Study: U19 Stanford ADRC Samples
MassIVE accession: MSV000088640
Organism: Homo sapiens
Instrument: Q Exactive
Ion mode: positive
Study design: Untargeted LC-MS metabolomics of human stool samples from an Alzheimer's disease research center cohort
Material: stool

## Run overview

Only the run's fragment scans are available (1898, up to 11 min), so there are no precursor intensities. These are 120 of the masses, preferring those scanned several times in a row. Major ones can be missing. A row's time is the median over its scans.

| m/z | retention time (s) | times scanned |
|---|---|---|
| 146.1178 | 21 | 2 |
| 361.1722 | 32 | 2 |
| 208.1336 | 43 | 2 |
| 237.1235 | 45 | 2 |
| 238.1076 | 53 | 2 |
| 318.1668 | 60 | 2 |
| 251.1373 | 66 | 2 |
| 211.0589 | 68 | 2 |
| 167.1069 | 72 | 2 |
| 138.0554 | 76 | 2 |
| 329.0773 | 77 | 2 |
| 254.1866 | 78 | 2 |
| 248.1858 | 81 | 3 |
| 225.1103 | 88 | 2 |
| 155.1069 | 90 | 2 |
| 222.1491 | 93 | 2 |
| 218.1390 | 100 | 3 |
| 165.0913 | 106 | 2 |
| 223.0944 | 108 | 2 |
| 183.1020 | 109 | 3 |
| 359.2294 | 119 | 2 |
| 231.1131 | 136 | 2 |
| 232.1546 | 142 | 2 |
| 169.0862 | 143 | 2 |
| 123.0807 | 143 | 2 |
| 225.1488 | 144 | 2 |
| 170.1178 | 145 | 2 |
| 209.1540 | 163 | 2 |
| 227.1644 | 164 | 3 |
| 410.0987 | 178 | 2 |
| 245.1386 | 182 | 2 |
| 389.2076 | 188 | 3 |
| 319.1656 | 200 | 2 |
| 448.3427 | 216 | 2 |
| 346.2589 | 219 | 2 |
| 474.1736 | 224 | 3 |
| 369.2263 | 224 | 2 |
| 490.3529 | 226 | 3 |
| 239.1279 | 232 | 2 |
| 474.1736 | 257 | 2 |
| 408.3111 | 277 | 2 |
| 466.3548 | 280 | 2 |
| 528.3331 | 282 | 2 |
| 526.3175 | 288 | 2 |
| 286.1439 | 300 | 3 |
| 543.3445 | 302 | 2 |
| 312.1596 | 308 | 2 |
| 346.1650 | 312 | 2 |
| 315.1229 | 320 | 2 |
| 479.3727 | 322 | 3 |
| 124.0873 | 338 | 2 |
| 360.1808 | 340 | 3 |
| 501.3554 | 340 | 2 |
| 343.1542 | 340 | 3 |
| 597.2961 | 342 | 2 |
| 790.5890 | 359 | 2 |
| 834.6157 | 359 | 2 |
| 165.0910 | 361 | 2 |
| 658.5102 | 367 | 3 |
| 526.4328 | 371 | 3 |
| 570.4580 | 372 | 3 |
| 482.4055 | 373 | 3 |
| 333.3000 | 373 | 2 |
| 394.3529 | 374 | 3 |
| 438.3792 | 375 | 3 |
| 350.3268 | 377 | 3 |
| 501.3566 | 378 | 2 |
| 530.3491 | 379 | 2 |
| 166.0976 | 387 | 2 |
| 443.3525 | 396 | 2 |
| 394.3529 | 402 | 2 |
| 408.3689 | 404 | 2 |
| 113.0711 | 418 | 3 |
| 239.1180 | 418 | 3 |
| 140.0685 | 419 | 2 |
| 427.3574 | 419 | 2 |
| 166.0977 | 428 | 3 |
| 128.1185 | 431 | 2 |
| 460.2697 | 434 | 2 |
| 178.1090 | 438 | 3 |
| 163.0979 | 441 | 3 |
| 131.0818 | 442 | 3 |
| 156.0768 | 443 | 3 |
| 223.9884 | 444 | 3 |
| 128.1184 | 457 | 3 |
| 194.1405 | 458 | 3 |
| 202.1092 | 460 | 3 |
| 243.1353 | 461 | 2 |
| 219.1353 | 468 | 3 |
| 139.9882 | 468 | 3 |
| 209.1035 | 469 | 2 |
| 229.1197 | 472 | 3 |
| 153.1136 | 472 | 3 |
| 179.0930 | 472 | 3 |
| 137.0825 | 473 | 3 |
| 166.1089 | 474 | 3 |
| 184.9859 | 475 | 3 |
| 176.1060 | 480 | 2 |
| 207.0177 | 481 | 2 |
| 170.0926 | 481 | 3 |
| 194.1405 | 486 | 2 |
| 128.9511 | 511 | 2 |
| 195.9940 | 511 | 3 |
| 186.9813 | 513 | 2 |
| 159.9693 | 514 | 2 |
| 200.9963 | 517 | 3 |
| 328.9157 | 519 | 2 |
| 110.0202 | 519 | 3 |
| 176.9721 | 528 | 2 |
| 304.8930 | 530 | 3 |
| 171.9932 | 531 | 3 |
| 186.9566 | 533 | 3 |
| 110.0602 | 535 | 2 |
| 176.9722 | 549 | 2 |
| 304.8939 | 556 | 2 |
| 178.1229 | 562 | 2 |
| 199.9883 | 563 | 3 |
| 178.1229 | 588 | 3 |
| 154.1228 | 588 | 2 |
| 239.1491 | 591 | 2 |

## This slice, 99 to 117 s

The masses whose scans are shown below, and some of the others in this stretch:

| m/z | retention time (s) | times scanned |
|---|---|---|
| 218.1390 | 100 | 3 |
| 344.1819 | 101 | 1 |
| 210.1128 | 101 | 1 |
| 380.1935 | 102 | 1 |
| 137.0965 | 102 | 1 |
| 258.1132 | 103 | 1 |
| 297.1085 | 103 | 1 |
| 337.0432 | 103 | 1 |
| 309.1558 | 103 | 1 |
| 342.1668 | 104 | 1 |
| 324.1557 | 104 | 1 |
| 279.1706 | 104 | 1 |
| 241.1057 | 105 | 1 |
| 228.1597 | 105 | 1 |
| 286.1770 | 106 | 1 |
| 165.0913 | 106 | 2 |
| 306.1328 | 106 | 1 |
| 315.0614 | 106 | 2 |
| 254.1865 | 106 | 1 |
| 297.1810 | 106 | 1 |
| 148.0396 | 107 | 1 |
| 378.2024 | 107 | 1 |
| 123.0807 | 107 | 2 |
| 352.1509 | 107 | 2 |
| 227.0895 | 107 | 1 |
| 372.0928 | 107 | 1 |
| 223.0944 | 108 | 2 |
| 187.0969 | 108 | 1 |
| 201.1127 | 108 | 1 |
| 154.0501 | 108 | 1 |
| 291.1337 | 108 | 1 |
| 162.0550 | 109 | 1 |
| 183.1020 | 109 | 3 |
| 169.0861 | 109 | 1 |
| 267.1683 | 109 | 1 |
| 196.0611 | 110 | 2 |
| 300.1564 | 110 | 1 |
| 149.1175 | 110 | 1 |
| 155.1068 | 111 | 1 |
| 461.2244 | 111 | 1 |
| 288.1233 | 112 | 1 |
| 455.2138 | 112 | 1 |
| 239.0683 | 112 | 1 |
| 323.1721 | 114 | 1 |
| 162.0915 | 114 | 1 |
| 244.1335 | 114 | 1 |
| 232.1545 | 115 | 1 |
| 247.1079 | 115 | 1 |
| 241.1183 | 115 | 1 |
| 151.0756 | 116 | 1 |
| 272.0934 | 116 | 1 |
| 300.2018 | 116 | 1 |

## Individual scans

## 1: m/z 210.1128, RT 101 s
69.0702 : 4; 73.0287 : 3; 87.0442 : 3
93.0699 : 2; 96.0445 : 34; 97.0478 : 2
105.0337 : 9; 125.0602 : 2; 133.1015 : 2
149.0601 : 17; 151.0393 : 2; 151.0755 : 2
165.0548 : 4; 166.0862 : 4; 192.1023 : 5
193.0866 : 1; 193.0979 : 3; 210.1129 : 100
Composition C11H16NO3+; not identified further. Estimated probability 0.98.

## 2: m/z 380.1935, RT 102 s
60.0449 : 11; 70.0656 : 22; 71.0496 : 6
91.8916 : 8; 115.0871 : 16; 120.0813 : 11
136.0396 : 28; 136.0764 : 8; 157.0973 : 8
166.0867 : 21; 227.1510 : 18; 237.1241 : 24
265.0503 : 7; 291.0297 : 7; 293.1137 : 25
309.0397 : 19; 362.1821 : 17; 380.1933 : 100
Losses from the precursor: H2O to 362.1821. Peaks explained: 293.1137 C14H17N2O5+, 237.1241 C12H17N2O3+, 136.0396 C7H6NO2+. Ion formula probably C17H26N5O5+. Estimated probability 0.59.

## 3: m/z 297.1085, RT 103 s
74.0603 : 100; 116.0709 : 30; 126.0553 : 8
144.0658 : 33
Peaks explained: 144.0658 C6H10NO3+, 74.0603 C3H8NO+. Likely formula C13H16N2O6 ([M+H]+, ion C13H17N2O6+). Estimated probability 0.97.

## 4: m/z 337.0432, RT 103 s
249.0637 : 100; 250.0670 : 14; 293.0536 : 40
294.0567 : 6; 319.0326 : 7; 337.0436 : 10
Losses from the precursor: CO2 to 293.0536. Likely formula C15H10N2O6 ([M+Na]+, ion C15H10N2NaO6+). This ion alone may not settle the call. Estimated probability 0.89.

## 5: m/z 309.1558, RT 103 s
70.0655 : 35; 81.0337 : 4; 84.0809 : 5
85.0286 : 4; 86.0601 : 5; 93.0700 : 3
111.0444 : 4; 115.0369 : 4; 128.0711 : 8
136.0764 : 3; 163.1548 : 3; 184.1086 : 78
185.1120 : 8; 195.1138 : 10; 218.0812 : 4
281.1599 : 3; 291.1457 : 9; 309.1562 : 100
Fragments: 291.1457 C14H19N4O3+, 195.1138 C10H15N2O2+, 184.1086 C8H14N3O2+, 128.0711 C6H10NO2+, 84.0809 C5H10N+, 70.0655 C4H8N+. Ion formula probably C14H21N4O4+. Estimated probability 0.66.
Possible structures for C14H20N4O4 [M+H]+ (probability): O=C1NCC(=O)N2CCCC2C(=O)NCC(=O)N2CCCC12 (0.34); O=C1CNC(=O)C2CCCN2C(=O)C2CCCN2C(=O)CN1 (in silico) (0.06); something else (0.60)

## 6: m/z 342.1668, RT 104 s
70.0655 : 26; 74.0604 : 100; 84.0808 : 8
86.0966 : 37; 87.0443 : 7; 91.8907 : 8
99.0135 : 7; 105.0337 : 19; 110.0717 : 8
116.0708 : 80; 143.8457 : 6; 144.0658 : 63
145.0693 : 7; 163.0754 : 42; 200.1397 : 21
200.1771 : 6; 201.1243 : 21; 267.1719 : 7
Low-mass fragments fit 144.0658 C6H10NO3+, 116.0708 C5H10NO2+, 86.0966 C5H12N+, 74.0604 C3H8NO+, 70.0655 C4H8N+. Possible markers: 86.0966 (leucine or isoleucine immonium), 70.0655 (proline immonium). Formula candidates: C15H24N3O6+, score 0.08. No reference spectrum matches.

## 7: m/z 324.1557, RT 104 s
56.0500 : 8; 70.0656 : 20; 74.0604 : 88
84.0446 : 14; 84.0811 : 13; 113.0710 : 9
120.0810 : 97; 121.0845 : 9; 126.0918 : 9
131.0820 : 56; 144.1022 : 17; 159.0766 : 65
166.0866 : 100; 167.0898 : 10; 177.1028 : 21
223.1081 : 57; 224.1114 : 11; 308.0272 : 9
[M+H]+ of C15H21N3O5; probably Thr-Gly-Phe, CC(O)C(N)C(=O)NCC(=O)NC(Cc1ccccc1)C(=O)O or a near isomer. Estimated probability 0.73. Class: Polypeptides.

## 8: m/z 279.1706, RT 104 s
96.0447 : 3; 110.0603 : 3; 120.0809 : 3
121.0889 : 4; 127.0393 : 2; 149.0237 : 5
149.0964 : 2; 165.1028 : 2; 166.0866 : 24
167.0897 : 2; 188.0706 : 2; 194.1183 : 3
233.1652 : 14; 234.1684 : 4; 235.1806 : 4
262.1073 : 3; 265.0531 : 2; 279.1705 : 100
Likely formula C15H22N2O3 ([M+H]+, ion C15H23N2O3+). Estimated probability 0.83. Class: Carboxylic acids and derivatives.

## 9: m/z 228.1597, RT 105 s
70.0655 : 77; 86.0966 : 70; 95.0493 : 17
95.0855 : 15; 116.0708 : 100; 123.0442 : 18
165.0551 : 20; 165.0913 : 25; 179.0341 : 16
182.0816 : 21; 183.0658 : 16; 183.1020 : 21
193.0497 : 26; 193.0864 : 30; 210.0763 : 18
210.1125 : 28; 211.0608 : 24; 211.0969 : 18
Composition C12H22NO3+; not identified further. Estimated probability 0.98.

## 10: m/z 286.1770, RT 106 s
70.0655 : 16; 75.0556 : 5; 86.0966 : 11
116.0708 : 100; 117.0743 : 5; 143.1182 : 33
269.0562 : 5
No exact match. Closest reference: Valylproline, CC(C)C(N)C(=O)N1CCCC1C(=O)O ([M+H]+ 215.1390), shifted by +71.0371 (+C3H5NO). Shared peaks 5, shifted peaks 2. So [M+H]+ of C13H23N3O4. The link is tentative.

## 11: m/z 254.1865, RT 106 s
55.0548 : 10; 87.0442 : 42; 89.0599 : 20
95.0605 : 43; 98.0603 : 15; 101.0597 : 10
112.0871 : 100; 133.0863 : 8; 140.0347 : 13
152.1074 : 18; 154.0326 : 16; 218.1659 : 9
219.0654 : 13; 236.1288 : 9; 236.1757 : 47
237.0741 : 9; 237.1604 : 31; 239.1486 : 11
Fragment formulas: 236.1757 C13H22N3O+, 112.0871 C5H10N3+, 95.0605 C5H7N2+. Likely formula C13H23N3O2 ([M+H]+, ion C13H24N3O2+). Estimated probability 0.82.
Possible structures for C13H23N3O2 [M+H]+ (probability): CCCCCC(O)CC(=O)NCCc1cnc[nH]1 (in silico) (0.08); CCCCC(O)CCC(=O)NCCc1cnc[nH]1 (in silico) (0.04); CCCC(O)CCCC(=O)NCCc1cnc[nH]1 (in silico) (0.03); something else (0.85)

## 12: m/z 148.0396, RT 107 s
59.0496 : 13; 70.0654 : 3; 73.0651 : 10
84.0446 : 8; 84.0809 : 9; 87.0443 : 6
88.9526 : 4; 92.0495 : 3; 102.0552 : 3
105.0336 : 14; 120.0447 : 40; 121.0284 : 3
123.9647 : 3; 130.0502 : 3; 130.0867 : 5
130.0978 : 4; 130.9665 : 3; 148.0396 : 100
Losses from the precursor: CO to 120.0447, HNCO to 105.0336. Likely formula C8H5NO2 ([M+H]+, ion C8H6NO2+). Estimated probability 0.90.
Possible structures for C8H5NO2 [M+H]+ (probability): Isatin, O=C1C(O)=Nc2ccccc21 (0.14); Indole-5,6-quinone, O=C1C=c2cc[nH]c2=CC1=O (0.09); 5-methylidene-1H-cyclopenta[b]pyrrole-2,3-dione, C=C1C=C2NC(=O)C(=O)C2=C1 (0.05); something else (0.72)

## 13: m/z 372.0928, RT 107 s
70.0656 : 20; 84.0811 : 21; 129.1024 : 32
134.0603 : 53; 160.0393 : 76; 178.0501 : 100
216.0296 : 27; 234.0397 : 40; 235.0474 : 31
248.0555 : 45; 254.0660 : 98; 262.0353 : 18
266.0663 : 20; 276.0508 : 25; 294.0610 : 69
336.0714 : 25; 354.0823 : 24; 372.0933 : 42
Ion formula probably C15H18NO10+. Estimated probability 0.66.

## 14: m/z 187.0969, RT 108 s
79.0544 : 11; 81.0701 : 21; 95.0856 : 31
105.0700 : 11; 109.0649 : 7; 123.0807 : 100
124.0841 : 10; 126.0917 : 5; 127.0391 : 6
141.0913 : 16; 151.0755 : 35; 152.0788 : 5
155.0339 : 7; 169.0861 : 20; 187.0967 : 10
Assigned ions: 169.0861 C9H13O3+, 151.0755 C9H11O2+, 141.0913 C8H13O2+, 123.0807 C8H11O+, 95.0856 C7H11+, 81.0701 C6H9+. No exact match. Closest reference: Azelaic acid, O=C(O)CCCCCCCC(=O)O ([M+H]+ 189.1121), shifted by -2.0157 (-H2). (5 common, 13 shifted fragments) Ion C9H15O4+, neutral C9H14O4. The scaffold is a hypothesis.

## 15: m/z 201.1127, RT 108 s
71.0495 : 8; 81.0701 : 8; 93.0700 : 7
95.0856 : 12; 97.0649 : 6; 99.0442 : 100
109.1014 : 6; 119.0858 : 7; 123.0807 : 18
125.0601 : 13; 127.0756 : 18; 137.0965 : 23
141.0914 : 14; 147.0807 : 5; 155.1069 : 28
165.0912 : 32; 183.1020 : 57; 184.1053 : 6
Composition C10H17O4+; not identified further. Estimated probability 1.00.

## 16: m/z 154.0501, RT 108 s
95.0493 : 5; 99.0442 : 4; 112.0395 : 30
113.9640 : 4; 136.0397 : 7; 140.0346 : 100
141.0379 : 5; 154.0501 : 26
Likely formula C7H7NO3 ([M+H]+, ion C7H8NO3+). Estimated probability 0.99.

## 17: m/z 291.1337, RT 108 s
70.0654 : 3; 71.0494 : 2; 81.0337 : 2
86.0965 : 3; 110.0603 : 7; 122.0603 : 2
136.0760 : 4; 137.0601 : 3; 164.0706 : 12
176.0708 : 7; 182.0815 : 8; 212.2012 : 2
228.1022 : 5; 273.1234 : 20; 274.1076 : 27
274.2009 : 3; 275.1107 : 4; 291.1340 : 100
Assigned ions: 274.1076 C15H16NO4+, 273.1234 C15H17N2O3+, 182.0815 C9H12NO3+, 164.0706 C9H10NO2+. Composition C15H19N2O4+; not identified further. Estimated probability 0.99.

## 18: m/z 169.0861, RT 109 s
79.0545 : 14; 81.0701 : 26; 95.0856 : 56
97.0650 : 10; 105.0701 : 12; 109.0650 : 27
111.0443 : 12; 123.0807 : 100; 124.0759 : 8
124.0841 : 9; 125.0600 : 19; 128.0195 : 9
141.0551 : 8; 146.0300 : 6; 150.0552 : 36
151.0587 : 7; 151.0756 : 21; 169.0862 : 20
Elutes with scan 14, and the two masses fit one molecule, C9H14O4, as [M+H]+ there and [M+H-H2O]+ here. The ion is then C9H13O3+.

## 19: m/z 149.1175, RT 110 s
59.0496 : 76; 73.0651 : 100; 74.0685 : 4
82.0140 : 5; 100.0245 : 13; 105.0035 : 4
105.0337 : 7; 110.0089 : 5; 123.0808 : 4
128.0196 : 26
Likely formula C7H16O3 ([M+H]+, ion C7H17O3+). Estimated probability 0.98. Class: Organooxygen compounds.

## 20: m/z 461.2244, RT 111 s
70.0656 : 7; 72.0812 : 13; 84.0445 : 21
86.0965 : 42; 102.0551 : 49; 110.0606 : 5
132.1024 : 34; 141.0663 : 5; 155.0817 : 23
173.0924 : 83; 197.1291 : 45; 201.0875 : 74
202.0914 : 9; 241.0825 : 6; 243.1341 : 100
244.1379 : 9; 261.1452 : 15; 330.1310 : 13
Fragments: 243.1341 C11H19N2O4+, 201.0875 C8H13N2O4+, 173.0924 C7H13N2O3+. Likely formula C19H32N4O9 ([M+H]+, ion C19H33N4O9+). Estimated probability 0.99. Class: Polypeptides.

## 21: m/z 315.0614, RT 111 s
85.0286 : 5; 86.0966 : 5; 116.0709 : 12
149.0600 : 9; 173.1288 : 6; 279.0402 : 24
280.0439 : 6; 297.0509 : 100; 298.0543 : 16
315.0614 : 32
Elutes with scan 4, and together they fit one molecule, C15H10N2O6, as [M+Na]+ there and [M+H]+ here. So this ion is probably C15H11N2O6+.

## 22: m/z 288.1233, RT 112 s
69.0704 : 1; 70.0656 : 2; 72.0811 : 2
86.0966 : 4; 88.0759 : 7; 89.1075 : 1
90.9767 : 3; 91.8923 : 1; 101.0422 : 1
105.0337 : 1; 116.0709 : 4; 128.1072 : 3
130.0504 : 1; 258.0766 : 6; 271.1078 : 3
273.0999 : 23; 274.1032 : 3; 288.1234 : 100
Likely formula C16H17NO4 ([M+H]+, ion C16H18NO4+). Estimated probability 0.83.
Possible structures for C16H17NO4 [M+H]+ (probability): 7,8-dimethoxy-2,2-dimethyl-6H-pyrano[3,2-c]quinolin-5-one, COc1ccc2c3c(c(=O)[nH]c2c1OC)C=CC(C)(C)O3 (0.16); COc1c(O)ccc2c3c(c(=O)n(C)c12)C=CC(C)(C)O3 (0.03); something else (0.81)

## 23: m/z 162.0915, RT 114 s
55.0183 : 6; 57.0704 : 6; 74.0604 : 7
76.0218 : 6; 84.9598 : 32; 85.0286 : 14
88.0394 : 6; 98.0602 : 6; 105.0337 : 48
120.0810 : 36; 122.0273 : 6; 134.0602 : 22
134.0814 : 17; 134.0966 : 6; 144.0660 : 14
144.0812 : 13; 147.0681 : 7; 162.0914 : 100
Losses from the precursor: H2O to 144.0812, CO to 134.0966, C2H4 to 134.0602, C2H2O to 120.0810. Likely formula C10H11NO ([M+H]+, ion C10H12NO+). Estimated probability 0.89.

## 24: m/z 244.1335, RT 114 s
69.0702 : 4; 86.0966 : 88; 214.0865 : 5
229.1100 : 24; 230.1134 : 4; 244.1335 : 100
Likely formula C15H17NO2 ([M+H]+, ion C15H18NO2+). Estimated probability 0.74.
Possible structures for C15H17NO2 [M+H]+ (probability): 4-methoxy-N-(4-methoxyphenyl)-N-methylaniline, COc1ccc(N(C)c2ccc(OC)cc2)cc1 (0.11); 5,8-dimethoxy-1,2,3,4-tetrahydroacridine, COc1ccc(OC)c2nc3c(cc12)CCCC3 (0.08); something else (0.81)

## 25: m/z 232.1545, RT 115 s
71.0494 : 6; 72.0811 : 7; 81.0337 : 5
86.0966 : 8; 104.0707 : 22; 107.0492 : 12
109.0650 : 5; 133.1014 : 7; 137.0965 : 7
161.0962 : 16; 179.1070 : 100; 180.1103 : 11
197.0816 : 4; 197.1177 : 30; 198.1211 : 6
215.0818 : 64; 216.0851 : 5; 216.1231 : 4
Composition C11H22NO4+; not identified further. Estimated probability 1.00.

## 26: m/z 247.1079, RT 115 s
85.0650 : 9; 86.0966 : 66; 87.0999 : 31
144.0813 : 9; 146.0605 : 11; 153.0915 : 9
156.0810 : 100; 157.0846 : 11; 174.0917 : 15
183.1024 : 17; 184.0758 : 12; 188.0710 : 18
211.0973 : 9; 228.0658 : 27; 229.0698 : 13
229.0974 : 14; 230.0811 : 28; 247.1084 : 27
Likely formula C13H14N2O3 ([M+H]+, ion C13H15N2O3+). Estimated probability 0.92.
Possible structures for C13H14N2O3 [M+H]+ (probability): O=C(O)C1Cc2c([nH]c3ccccc23)C(CO)N1 (0.20); something else (0.80)

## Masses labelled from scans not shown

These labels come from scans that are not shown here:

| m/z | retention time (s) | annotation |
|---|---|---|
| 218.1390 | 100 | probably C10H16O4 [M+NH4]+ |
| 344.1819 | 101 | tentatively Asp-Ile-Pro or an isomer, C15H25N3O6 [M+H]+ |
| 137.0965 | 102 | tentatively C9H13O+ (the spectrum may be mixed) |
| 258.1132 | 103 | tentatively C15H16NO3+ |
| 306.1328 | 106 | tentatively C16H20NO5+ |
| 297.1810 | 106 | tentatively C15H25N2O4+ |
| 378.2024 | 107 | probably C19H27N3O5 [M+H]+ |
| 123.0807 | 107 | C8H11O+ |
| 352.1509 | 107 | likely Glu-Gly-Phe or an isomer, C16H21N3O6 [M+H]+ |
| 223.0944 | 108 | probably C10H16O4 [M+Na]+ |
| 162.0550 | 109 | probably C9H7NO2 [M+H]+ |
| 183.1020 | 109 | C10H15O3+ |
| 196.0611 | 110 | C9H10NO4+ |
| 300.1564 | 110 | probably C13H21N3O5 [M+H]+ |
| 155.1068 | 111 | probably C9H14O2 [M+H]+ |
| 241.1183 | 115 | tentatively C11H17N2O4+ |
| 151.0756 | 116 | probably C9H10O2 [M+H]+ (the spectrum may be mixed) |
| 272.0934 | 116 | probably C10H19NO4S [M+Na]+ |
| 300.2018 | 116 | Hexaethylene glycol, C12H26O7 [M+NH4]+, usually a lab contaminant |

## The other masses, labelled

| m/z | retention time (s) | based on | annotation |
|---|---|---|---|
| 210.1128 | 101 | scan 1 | C11H16NO3+ |
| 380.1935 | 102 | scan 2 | tentatively C17H26N5O5+ |
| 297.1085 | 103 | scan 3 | probably C13H16N2O6 [M+H]+ |
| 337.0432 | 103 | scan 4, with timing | probably [M+Na]+ of the molecule that gives 315.0614 (C15H10N2O6) |
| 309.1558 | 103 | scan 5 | tentatively C14H21N4O4+ |
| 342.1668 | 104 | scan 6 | unknown |
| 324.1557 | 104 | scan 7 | likely Thr-Gly-Phe or an isomer, C15H21N3O5 [M+H]+ |
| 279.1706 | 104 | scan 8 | probably C15H22N2O3 [M+H]+ |
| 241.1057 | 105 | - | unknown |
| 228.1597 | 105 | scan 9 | C12H22NO3+ |
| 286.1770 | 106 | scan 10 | probably C13H23N3O4 [M+H]+ |
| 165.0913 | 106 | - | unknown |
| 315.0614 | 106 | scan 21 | probably C15H10N2O6 [M+H]+ |
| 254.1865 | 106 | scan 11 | probably C13H23N3O2 [M+H]+ |
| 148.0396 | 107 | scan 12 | probably C8H5NO2 [M+H]+ |
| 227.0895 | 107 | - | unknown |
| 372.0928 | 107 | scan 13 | tentatively C15H18NO10+ |
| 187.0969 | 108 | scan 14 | probably C9H14O4 [M+H]+ |
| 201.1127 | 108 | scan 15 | C10H17O4+ |
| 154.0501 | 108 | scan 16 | probably C7H7NO3 [M+H]+ |
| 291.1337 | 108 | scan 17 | C15H19N2O4+ |
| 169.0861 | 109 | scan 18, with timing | probably [M+H-H2O]+ of the molecule that gives 187.0969 (C9H14O4) |
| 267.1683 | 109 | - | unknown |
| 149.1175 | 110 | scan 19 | probably C7H16O3 [M+H]+ |
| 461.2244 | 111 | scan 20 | probably C19H32N4O9 [M+H]+ |
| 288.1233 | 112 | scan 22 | probably C16H17NO4 [M+H]+ |
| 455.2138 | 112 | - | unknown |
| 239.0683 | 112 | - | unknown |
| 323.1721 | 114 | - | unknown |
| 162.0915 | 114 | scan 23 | probably C10H11NO [M+H]+ |
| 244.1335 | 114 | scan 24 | probably C15H17NO2 [M+H]+ |
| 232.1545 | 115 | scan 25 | C11H22NO4+ |
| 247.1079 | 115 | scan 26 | probably C13H14N2O3 [M+H]+ |

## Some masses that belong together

- At 106 s, 2 masses probably come from one molecule, C15H10N2O6: 315.0614 [M+H]+ and 337.0432 [M+Na]+.
- At 108 s, 2 masses probably come from one molecule, C9H14O4: 187.0969 [M+H]+ and 169.0861 [M+H-H2O]+.